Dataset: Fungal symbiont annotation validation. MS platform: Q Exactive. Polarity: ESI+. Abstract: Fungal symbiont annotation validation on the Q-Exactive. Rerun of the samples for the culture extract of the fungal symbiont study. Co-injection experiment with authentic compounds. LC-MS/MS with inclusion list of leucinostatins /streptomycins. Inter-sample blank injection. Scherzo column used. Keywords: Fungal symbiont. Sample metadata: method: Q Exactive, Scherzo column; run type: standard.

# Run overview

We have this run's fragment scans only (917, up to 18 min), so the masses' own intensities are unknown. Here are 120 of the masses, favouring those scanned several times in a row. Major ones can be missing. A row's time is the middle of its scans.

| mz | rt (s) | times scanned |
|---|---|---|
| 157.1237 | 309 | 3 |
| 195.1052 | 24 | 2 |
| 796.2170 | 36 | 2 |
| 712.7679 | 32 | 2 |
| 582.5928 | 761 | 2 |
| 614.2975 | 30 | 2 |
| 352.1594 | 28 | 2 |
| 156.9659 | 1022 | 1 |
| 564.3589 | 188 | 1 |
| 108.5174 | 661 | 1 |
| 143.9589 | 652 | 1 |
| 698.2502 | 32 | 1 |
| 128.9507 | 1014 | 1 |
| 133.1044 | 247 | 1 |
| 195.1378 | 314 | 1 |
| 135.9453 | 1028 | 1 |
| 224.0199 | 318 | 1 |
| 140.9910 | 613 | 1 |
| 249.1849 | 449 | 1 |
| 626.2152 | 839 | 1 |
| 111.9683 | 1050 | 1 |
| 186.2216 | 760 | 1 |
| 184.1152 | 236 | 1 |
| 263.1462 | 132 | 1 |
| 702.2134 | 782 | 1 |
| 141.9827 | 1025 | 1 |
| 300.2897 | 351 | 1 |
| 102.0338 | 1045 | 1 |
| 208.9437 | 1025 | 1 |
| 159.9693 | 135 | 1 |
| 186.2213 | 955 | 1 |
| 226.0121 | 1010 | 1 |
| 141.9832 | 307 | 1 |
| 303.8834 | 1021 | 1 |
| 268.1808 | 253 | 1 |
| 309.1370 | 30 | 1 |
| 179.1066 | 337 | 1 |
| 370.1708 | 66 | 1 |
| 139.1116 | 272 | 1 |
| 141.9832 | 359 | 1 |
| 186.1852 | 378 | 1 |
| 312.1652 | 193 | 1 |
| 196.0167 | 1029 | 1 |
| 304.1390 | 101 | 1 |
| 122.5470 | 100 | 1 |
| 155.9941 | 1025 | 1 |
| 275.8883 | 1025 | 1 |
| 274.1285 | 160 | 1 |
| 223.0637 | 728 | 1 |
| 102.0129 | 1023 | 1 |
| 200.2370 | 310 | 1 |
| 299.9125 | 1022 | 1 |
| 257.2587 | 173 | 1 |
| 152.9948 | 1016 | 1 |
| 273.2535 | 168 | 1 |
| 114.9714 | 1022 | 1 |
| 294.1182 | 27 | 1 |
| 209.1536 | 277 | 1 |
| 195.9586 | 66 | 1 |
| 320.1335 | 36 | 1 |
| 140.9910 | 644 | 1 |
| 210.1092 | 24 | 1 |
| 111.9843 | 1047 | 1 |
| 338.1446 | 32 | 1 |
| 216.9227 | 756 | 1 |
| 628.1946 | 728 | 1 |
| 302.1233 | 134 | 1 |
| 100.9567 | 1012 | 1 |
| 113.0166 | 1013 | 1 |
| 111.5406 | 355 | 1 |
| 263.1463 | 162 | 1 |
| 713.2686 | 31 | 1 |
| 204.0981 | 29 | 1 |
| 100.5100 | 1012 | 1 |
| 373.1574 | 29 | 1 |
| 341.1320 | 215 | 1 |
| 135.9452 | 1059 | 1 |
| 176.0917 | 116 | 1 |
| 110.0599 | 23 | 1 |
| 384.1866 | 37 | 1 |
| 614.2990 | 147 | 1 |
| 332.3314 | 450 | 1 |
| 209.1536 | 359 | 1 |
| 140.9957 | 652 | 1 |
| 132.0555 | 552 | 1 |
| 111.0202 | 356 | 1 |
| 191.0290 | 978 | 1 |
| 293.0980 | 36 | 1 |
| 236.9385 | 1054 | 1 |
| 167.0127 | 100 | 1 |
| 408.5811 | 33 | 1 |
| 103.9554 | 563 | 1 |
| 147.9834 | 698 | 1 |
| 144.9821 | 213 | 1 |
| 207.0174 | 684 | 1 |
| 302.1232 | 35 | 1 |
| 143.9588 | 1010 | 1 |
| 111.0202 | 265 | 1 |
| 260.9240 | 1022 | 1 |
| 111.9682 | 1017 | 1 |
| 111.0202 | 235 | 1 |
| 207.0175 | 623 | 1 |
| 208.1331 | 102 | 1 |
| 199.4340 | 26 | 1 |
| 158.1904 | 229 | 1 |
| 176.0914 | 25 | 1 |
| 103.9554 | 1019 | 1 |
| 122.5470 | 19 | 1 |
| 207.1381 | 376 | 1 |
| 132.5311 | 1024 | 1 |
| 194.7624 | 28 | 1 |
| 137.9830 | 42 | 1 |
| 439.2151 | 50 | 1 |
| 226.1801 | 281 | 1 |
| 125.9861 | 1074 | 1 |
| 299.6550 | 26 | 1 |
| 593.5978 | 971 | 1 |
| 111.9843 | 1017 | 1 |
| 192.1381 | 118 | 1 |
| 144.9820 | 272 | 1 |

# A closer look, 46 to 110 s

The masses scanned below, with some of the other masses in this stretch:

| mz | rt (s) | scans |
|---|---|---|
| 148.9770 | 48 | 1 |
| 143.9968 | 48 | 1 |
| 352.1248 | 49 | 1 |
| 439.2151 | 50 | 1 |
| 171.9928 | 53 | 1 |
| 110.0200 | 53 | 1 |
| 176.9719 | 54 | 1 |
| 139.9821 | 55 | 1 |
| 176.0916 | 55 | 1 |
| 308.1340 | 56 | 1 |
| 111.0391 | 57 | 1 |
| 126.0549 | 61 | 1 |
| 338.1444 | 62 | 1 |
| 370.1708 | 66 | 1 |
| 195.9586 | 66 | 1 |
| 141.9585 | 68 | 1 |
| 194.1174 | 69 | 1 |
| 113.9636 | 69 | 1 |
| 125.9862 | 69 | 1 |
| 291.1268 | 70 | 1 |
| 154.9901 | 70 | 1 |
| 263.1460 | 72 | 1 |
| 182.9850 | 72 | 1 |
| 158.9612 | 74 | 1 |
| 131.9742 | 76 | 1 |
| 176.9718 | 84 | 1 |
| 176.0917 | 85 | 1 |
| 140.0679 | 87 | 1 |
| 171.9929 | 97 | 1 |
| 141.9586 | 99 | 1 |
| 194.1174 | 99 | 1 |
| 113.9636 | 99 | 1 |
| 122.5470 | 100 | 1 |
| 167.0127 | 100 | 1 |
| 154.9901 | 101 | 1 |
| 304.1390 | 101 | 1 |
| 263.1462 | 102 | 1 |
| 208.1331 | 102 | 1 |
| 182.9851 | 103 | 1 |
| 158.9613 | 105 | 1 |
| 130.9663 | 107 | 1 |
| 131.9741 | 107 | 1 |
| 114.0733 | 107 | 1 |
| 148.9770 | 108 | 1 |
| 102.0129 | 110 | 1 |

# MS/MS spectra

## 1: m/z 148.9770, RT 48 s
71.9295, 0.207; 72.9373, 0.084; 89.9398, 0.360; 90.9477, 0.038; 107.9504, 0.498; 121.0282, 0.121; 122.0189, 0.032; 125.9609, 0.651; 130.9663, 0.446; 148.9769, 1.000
Likely inorganic or metal-containing ion.

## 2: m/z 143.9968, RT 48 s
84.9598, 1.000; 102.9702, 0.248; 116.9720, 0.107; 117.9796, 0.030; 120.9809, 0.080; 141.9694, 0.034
Likely inorganic or metal-containing ion.

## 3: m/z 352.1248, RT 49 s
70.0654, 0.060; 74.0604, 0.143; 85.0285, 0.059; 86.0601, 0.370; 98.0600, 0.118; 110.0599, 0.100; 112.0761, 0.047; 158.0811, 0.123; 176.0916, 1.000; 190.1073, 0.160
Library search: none. Candidate ion formulas, none certain: C13H22NO10+ 0.21; C14H26NO5S2+ 0.12. Losses from the precursor: C6H8O6 to 176.0916.

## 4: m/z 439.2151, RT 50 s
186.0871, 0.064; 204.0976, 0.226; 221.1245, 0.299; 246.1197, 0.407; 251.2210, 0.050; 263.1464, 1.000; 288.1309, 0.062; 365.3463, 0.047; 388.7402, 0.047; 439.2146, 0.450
Likely formula C15H30N6O9 ([M+H]+, ion C15H31N6O9+).
Peak assignments:
439.2146 C15H31N6O9+ (precursor)
288.1309 C10H18N5O5+ (loss of C5H13NO4)
263.1464 C8H19N6O4+ (loss of C7H12O5)
246.1197 C8H16N5O4+ (loss of C7H15NO5)
221.1245 C7H17N4O4+
204.0976 C7H14N3O4+
186.0871 C7H12N3O3+

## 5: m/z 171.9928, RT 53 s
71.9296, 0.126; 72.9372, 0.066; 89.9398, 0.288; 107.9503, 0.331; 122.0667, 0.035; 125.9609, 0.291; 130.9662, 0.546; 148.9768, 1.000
Likely inorganic or metal-containing ion.

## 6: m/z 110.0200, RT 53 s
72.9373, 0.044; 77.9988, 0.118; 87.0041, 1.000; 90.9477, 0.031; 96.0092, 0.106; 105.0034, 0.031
Likely inorganic or metal-containing ion.

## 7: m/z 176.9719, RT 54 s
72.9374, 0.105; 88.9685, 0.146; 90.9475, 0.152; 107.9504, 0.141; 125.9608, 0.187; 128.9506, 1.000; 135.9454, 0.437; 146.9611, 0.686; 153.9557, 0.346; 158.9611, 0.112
Likely inorganic or metal-containing ion.

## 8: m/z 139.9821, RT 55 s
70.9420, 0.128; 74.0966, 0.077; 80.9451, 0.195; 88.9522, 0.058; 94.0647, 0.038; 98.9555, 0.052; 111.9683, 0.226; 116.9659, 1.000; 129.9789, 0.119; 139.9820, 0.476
Likely inorganic or metal-containing ion.

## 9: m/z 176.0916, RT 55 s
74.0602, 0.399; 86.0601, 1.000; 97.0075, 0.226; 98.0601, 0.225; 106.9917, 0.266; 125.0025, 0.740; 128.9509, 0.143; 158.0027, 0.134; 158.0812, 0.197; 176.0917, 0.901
Ion formula C7H14NO4+; adduct and structure open. Class: Organooxygen compounds.
Peak assignments:
176.0917 C7H14NO4+ (precursor)
158.0812 C7H12NO3+ (loss of H2O)
98.0601 C5H8NO+ (loss of C2H6O3)
86.0601 C4H8NO+ (loss of C3H6O3)
74.0602 C3H8NO+ (loss of C4H6O3)

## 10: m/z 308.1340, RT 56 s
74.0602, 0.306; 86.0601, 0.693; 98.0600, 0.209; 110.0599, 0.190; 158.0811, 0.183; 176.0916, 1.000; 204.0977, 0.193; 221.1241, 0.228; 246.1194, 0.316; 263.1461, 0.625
Ion formula probably C12H22NO8+. This spectrum alone may not be enough to confirm it.
Peak assignments:
176.0916 C7H14NO4+ (loss of C5H8O4)
158.0811 C7H12NO3+ (loss of C5H10O5)
110.0599 C6H8NO+ (loss of C6H14O7)
98.0600 C5H8NO+
86.0601 C4H8NO+
74.0602 C3H8NO+

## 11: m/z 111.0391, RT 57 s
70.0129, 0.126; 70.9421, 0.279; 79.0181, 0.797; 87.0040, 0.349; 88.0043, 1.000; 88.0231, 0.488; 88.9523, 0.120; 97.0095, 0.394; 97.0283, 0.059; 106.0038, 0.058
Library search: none. No formula scored well.

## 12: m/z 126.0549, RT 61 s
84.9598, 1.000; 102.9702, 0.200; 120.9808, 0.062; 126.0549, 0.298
Ion formula probably C6H8NO2+. This spectrum alone may not be enough to confirm it. Much of the strong signal is not assigned to this ion.

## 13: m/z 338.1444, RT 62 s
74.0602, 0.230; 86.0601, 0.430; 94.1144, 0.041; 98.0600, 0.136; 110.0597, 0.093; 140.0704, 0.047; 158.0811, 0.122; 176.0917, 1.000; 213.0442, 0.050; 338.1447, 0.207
Ion formula C13H24NO9+; adduct and structure open.
Peak assignments:
338.1447 C13H24NO9+ (precursor)
176.0917 C7H14NO4+ (loss of C6H10O5)
158.0811 C7H12NO3+ (loss of C6H12O6)
140.0704 C7H10NO2+ (loss of C6H14O7)
110.0597 C6H8NO+
98.0600 C5H8NO+
86.0601 C4H8NO+
74.0602 C3H8NO+

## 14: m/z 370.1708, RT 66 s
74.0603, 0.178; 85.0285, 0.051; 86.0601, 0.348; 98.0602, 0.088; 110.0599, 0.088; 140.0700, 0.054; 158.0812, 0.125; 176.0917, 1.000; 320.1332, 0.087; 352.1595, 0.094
Ion formula C14H28NO10+; adduct and structure open.
Peak assignments:
352.1595 C14H26NO9+ (loss of H2O)
320.1332 C13H22NO8+
176.0917 C7H14NO4+ (loss of C7H14O6)
158.0812 C7H12NO3+
140.0700 C7H10NO2+
110.0599 C6H8NO+
98.0602 C5H8NO+
86.0601 C4H8NO+
85.0285 C4H5O2+
74.0603 C3H8NO+

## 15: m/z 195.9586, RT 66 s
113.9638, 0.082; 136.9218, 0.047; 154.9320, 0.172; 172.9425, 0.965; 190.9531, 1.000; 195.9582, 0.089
Likely inorganic or metal-containing ion.

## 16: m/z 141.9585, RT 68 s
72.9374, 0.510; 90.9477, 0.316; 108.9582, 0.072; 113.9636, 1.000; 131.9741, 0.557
Likely inorganic or metal-containing ion.

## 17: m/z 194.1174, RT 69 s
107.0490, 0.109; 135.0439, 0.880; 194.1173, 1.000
Ion formula C11H16NO2+; adduct and structure open.
Peak assignments:
194.1173 C11H16NO2+ (precursor)
135.0439 C8H7O2+ (loss of C3H9N)
107.0490 C7H7O+ (loss of C4H9NO)

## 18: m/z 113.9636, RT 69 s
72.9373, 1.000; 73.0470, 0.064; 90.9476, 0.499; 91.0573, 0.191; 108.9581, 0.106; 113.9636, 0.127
Probably not a sample metabolite as such: iron adduct ion, FeC2H4NO+.

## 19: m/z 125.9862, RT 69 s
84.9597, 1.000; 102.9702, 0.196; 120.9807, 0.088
Probably not a sample metabolite as such: calcium adduct ion, CaC3H4NO2+.

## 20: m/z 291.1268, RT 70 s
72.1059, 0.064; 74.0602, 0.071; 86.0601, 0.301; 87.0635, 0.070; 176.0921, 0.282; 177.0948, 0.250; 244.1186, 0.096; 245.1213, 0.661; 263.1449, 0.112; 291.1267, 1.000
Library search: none. No formula scored well. Losses from the precursor: CH2O2 to 245.1213.

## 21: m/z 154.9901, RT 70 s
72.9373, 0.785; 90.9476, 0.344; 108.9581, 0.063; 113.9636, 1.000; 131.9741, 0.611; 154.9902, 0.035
Likely inorganic or metal-containing ion.

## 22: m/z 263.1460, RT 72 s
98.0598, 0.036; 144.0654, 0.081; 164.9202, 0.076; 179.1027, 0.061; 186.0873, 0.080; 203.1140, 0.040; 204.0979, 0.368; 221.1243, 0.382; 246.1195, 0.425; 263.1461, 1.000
[M+H]+ of C8H18N6O4; a weak lead is Streptidine, NC(N)=NC1C(O)C(O)C(O)C(N=C(N)N)C1O or something close to it.
Possible structures for C8H18N6O4 [M+H]+ (probability):
Streptidine, NC(N)=NC1C(O)C(O)C(O)C(N=C(N)N)C1O 0.33
NN=CNC1C(O)C(O)C(O)C(N=C(N)N)C1O 0.05
not listed 0.62
Peak assignments:
263.1461 C8H19N6O4+ (precursor)
246.1195 C8H16N5O4+ (loss of NH3)
221.1243 C7H17N4O4+ (loss of CH2N2)
204.0979 C7H14N3O4+ (loss of CH5N3)
203.1140 C7H15N4O3+ (loss of CH4N2O)
186.0873 C7H12N3O3+ (loss of CH7N3O)
179.1027 C6H15N2O4+ (loss of C2H4N4)
98.0598 C5H8NO+ (loss of C3H11N5O3)

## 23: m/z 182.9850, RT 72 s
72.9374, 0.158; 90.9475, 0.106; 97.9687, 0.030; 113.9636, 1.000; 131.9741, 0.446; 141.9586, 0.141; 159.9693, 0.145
Likely inorganic or metal-containing ion.

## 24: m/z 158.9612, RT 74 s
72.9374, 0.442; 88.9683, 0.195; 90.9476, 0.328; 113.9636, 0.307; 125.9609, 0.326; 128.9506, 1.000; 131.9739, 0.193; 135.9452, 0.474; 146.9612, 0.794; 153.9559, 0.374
Likely inorganic or metal-containing ion.

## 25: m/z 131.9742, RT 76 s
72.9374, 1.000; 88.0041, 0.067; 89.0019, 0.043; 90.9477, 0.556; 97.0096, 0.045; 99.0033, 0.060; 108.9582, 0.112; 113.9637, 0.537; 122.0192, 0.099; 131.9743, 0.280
Probably not a sample metabolite as such: iron adduct ion, FeC2H6NO2+.

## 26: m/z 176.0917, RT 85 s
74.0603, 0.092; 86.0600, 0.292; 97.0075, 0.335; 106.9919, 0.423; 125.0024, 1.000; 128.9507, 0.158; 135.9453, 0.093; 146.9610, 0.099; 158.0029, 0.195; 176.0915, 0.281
Ion formula C7H14NO4+; adduct and structure open. Much of the strong signal is not assigned to this ion.

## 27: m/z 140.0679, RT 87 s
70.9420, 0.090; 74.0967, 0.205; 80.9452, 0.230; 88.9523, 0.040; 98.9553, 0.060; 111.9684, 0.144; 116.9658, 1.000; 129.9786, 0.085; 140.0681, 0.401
Likely inorganic or metal-containing ion.

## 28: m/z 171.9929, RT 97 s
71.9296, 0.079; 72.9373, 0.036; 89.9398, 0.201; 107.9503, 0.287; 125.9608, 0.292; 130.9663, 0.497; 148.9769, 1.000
Likely inorganic or metal-containing ion.

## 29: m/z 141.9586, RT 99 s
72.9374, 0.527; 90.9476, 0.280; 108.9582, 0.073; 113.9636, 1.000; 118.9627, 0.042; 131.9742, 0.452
Likely inorganic or metal-containing ion.

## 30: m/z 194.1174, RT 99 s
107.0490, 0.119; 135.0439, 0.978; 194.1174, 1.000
Ion formula C11H16NO2+; adduct and structure open.
Peak assignments:
194.1174 C11H16NO2+ (precursor)
135.0439 C8H7O2+ (loss of C3H9N)
107.0490 C7H7O+ (loss of C4H9NO)

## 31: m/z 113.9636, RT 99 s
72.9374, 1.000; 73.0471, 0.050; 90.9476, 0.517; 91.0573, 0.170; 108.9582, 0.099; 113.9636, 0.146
Probably not a sample metabolite as such: iron adduct ion, FeC2H4NO+.

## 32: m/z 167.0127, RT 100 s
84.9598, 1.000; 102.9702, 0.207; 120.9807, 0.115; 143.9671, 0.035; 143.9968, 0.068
Likely inorganic or metal-containing ion.

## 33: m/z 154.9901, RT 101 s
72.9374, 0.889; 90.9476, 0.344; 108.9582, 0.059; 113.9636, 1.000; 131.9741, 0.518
Likely inorganic or metal-containing ion.

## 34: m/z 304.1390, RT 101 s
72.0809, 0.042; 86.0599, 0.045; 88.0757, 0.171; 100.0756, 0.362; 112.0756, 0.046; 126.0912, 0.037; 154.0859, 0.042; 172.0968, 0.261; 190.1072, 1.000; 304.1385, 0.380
Ion formula probably C13H22NO7+.
Peak assignments:
304.1385 C13H22NO7+ (precursor)
190.1072 C8H16NO4+ (loss of C5H6O3)
172.0968 C8H14NO3+ (loss of C5H8O4)
154.0859 C8H12NO2+ (loss of C5H10O5)
112.0756 C6H10NO+ (loss of C7H12O6)
100.0756 C5H10NO+
88.0757 C4H10NO+
86.0599 C4H8NO+
72.0809 C4H10N+

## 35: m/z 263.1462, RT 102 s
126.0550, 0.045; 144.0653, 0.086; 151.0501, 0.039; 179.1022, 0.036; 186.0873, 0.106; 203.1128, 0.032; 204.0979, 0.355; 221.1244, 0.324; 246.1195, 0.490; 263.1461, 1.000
[M+H]+ of C8H18N6O4; a weak lead is Streptidine, NC(N)=NC1C(O)C(O)C(O)C(N=C(N)N)C1O or something close to it.
Possible structures for C8H18N6O4 [M+H]+ (probability):
Streptidine, NC(N)=NC1C(O)C(O)C(O)C(N=C(N)N)C1O 0.33
NN=CNC1C(O)C(O)C(O)C(N=C(N)N)C1O 0.05
not listed 0.62
Peak assignments:
263.1461 C8H19N6O4+ (precursor)
246.1195 C8H16N5O4+ (loss of NH3)
221.1244 C7H17N4O4+ (loss of CH2N2)
204.0979 C7H14N3O4+ (loss of CH5N3)
203.1128 C7H15N4O3+ (loss of CH4N2O)
186.0873 C7H12N3O3+ (loss of CH7N3O)
179.1022 C6H15N2O4+ (loss of C2H4N4)

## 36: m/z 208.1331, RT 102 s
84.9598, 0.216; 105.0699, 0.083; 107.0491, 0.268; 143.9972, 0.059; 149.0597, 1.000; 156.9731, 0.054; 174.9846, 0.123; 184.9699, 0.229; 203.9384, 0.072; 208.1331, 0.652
Ion formula probably C12H18NO2+. This spectrum alone may not be enough to confirm it.
Possible structures for C12H18NO2 [M]+ (probability):
Benzoylcholine, C[N+](C)(C)CCOC(=O)c1ccccc1 0.14
not listed 0.86
Peak assignments:
208.1331 C12H18NO2+ (precursor)
149.0597 C9H9O2+ (loss of C3H9N)
107.0491 C7H7O+ (loss of C5H11NO)
105.0699 C8H9+ (loss of C4H9NO2)

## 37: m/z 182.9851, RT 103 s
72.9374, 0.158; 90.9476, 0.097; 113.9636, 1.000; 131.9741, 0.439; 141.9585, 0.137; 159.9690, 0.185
Likely inorganic or metal-containing ion.

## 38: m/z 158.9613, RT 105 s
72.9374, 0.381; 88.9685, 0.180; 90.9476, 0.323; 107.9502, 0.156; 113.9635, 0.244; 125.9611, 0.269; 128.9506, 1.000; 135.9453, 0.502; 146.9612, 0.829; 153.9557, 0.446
Likely salt cluster ion.

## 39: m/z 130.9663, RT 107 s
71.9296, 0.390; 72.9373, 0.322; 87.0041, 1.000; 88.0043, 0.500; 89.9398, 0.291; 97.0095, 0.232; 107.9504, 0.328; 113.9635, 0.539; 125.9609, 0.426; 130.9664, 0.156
Probably not a sample metabolite as such: iron adduct ion, FeC2H5NO2+.

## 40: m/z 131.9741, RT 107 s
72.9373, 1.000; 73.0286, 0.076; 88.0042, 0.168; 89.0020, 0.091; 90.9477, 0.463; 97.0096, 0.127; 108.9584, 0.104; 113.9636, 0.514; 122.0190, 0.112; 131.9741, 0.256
Probably not a sample metabolite as such: iron adduct ion, FeC2H6NO2+.

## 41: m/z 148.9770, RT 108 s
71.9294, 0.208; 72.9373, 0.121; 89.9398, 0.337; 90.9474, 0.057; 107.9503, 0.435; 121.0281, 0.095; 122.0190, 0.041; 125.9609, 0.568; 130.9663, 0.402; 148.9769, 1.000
Likely inorganic or metal-containing ion.

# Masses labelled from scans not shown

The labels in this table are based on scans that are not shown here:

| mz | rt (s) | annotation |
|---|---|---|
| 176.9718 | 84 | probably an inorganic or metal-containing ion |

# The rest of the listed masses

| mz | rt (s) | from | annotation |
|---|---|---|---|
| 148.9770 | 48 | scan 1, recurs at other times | probably an inorganic or metal-containing ion (perhaps background, or a peak's tail) |
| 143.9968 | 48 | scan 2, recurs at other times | probably an inorganic or metal-containing ion (perhaps background, or a peak's tail) |
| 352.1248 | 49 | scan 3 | unlabelled |
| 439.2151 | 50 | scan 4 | probably C15H30N6O9 [M+H]+ |
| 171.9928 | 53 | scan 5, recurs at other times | probably an inorganic or metal-containing ion (perhaps background, or a peak's tail) |
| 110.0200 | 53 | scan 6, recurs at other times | probably an inorganic or metal-containing ion (perhaps background, or a peak's tail) |
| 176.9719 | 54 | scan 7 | probably an inorganic or metal-containing ion |
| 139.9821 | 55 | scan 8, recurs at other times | probably an inorganic or metal-containing ion (perhaps background, or a peak's tail) |
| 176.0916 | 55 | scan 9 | C7H14NO4+ |
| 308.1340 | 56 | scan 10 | tentatively C12H22NO8+ |
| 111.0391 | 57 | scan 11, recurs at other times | unlabelled (perhaps background, or a peak's tail) |
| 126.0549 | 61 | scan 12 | tentatively C6H8NO2+ (the spectrum may be mixed) |
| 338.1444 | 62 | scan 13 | C13H24NO9+ |
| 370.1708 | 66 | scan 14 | C14H28NO10+ |
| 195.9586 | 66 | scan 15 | probably an inorganic or metal-containing ion |
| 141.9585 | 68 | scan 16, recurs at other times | probably an inorganic or metal-containing ion (perhaps background, or a peak's tail) |
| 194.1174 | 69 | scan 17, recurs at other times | C11H16NO2+ (perhaps background, or a peak's tail) |
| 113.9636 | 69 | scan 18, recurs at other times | probably an iron adduct ion (perhaps background, or a peak's tail) |
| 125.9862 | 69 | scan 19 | probably a calcium adduct ion |
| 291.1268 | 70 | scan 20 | unlabelled |
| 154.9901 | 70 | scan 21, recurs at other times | probably an inorganic or metal-containing ion (perhaps background, or a peak's tail) |
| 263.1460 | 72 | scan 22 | tentatively Streptidine or an isomer, C8H18N6O4 [M+H]+ |
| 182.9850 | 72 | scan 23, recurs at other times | probably an inorganic or metal-containing ion (perhaps background, or a peak's tail) |
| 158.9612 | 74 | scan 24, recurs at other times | probably an inorganic or metal-containing ion (perhaps background, or a peak's tail) |
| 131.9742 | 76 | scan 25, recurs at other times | probably an iron adduct ion (perhaps background, or a peak's tail) |
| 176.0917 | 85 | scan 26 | probably C7H14NO4+ (the spectrum may be mixed) |
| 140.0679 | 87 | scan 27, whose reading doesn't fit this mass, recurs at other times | unlabelled (perhaps background, or a peak's tail) |
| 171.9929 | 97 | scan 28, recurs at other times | probably an inorganic or metal-containing ion (perhaps background, or a peak's tail) |
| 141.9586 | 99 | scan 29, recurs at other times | probably an inorganic or metal-containing ion (perhaps background, or a peak's tail) |
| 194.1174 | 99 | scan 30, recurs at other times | C11H16NO2+ (perhaps background, or a peak's tail) |
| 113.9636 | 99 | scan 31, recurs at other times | probably an iron adduct ion (perhaps background, or a peak's tail) |
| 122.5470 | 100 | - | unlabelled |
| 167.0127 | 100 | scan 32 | probably an inorganic or metal-containing ion |
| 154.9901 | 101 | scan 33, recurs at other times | probably an inorganic or metal-containing ion (perhaps background, or a peak's tail) |
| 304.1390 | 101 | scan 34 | tentatively C13H22NO7+ |
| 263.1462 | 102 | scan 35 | tentatively Streptidine or an isomer, C8H18N6O4 [M+H]+ |
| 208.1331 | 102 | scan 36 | tentatively C12H18NO2+ |
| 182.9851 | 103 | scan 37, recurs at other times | probably an inorganic or metal-containing ion (perhaps background, or a peak's tail) |
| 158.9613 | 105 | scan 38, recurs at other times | probably a salt cluster ion (perhaps background, or a peak's tail) |
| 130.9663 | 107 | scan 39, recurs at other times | probably an iron adduct ion (perhaps background, or a peak's tail) |
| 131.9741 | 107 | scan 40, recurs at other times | probably an iron adduct ion (perhaps background, or a peak's tail) |
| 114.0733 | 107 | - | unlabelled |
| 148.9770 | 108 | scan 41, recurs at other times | probably an inorganic or metal-containing ion (perhaps background, or a peak's tail) |
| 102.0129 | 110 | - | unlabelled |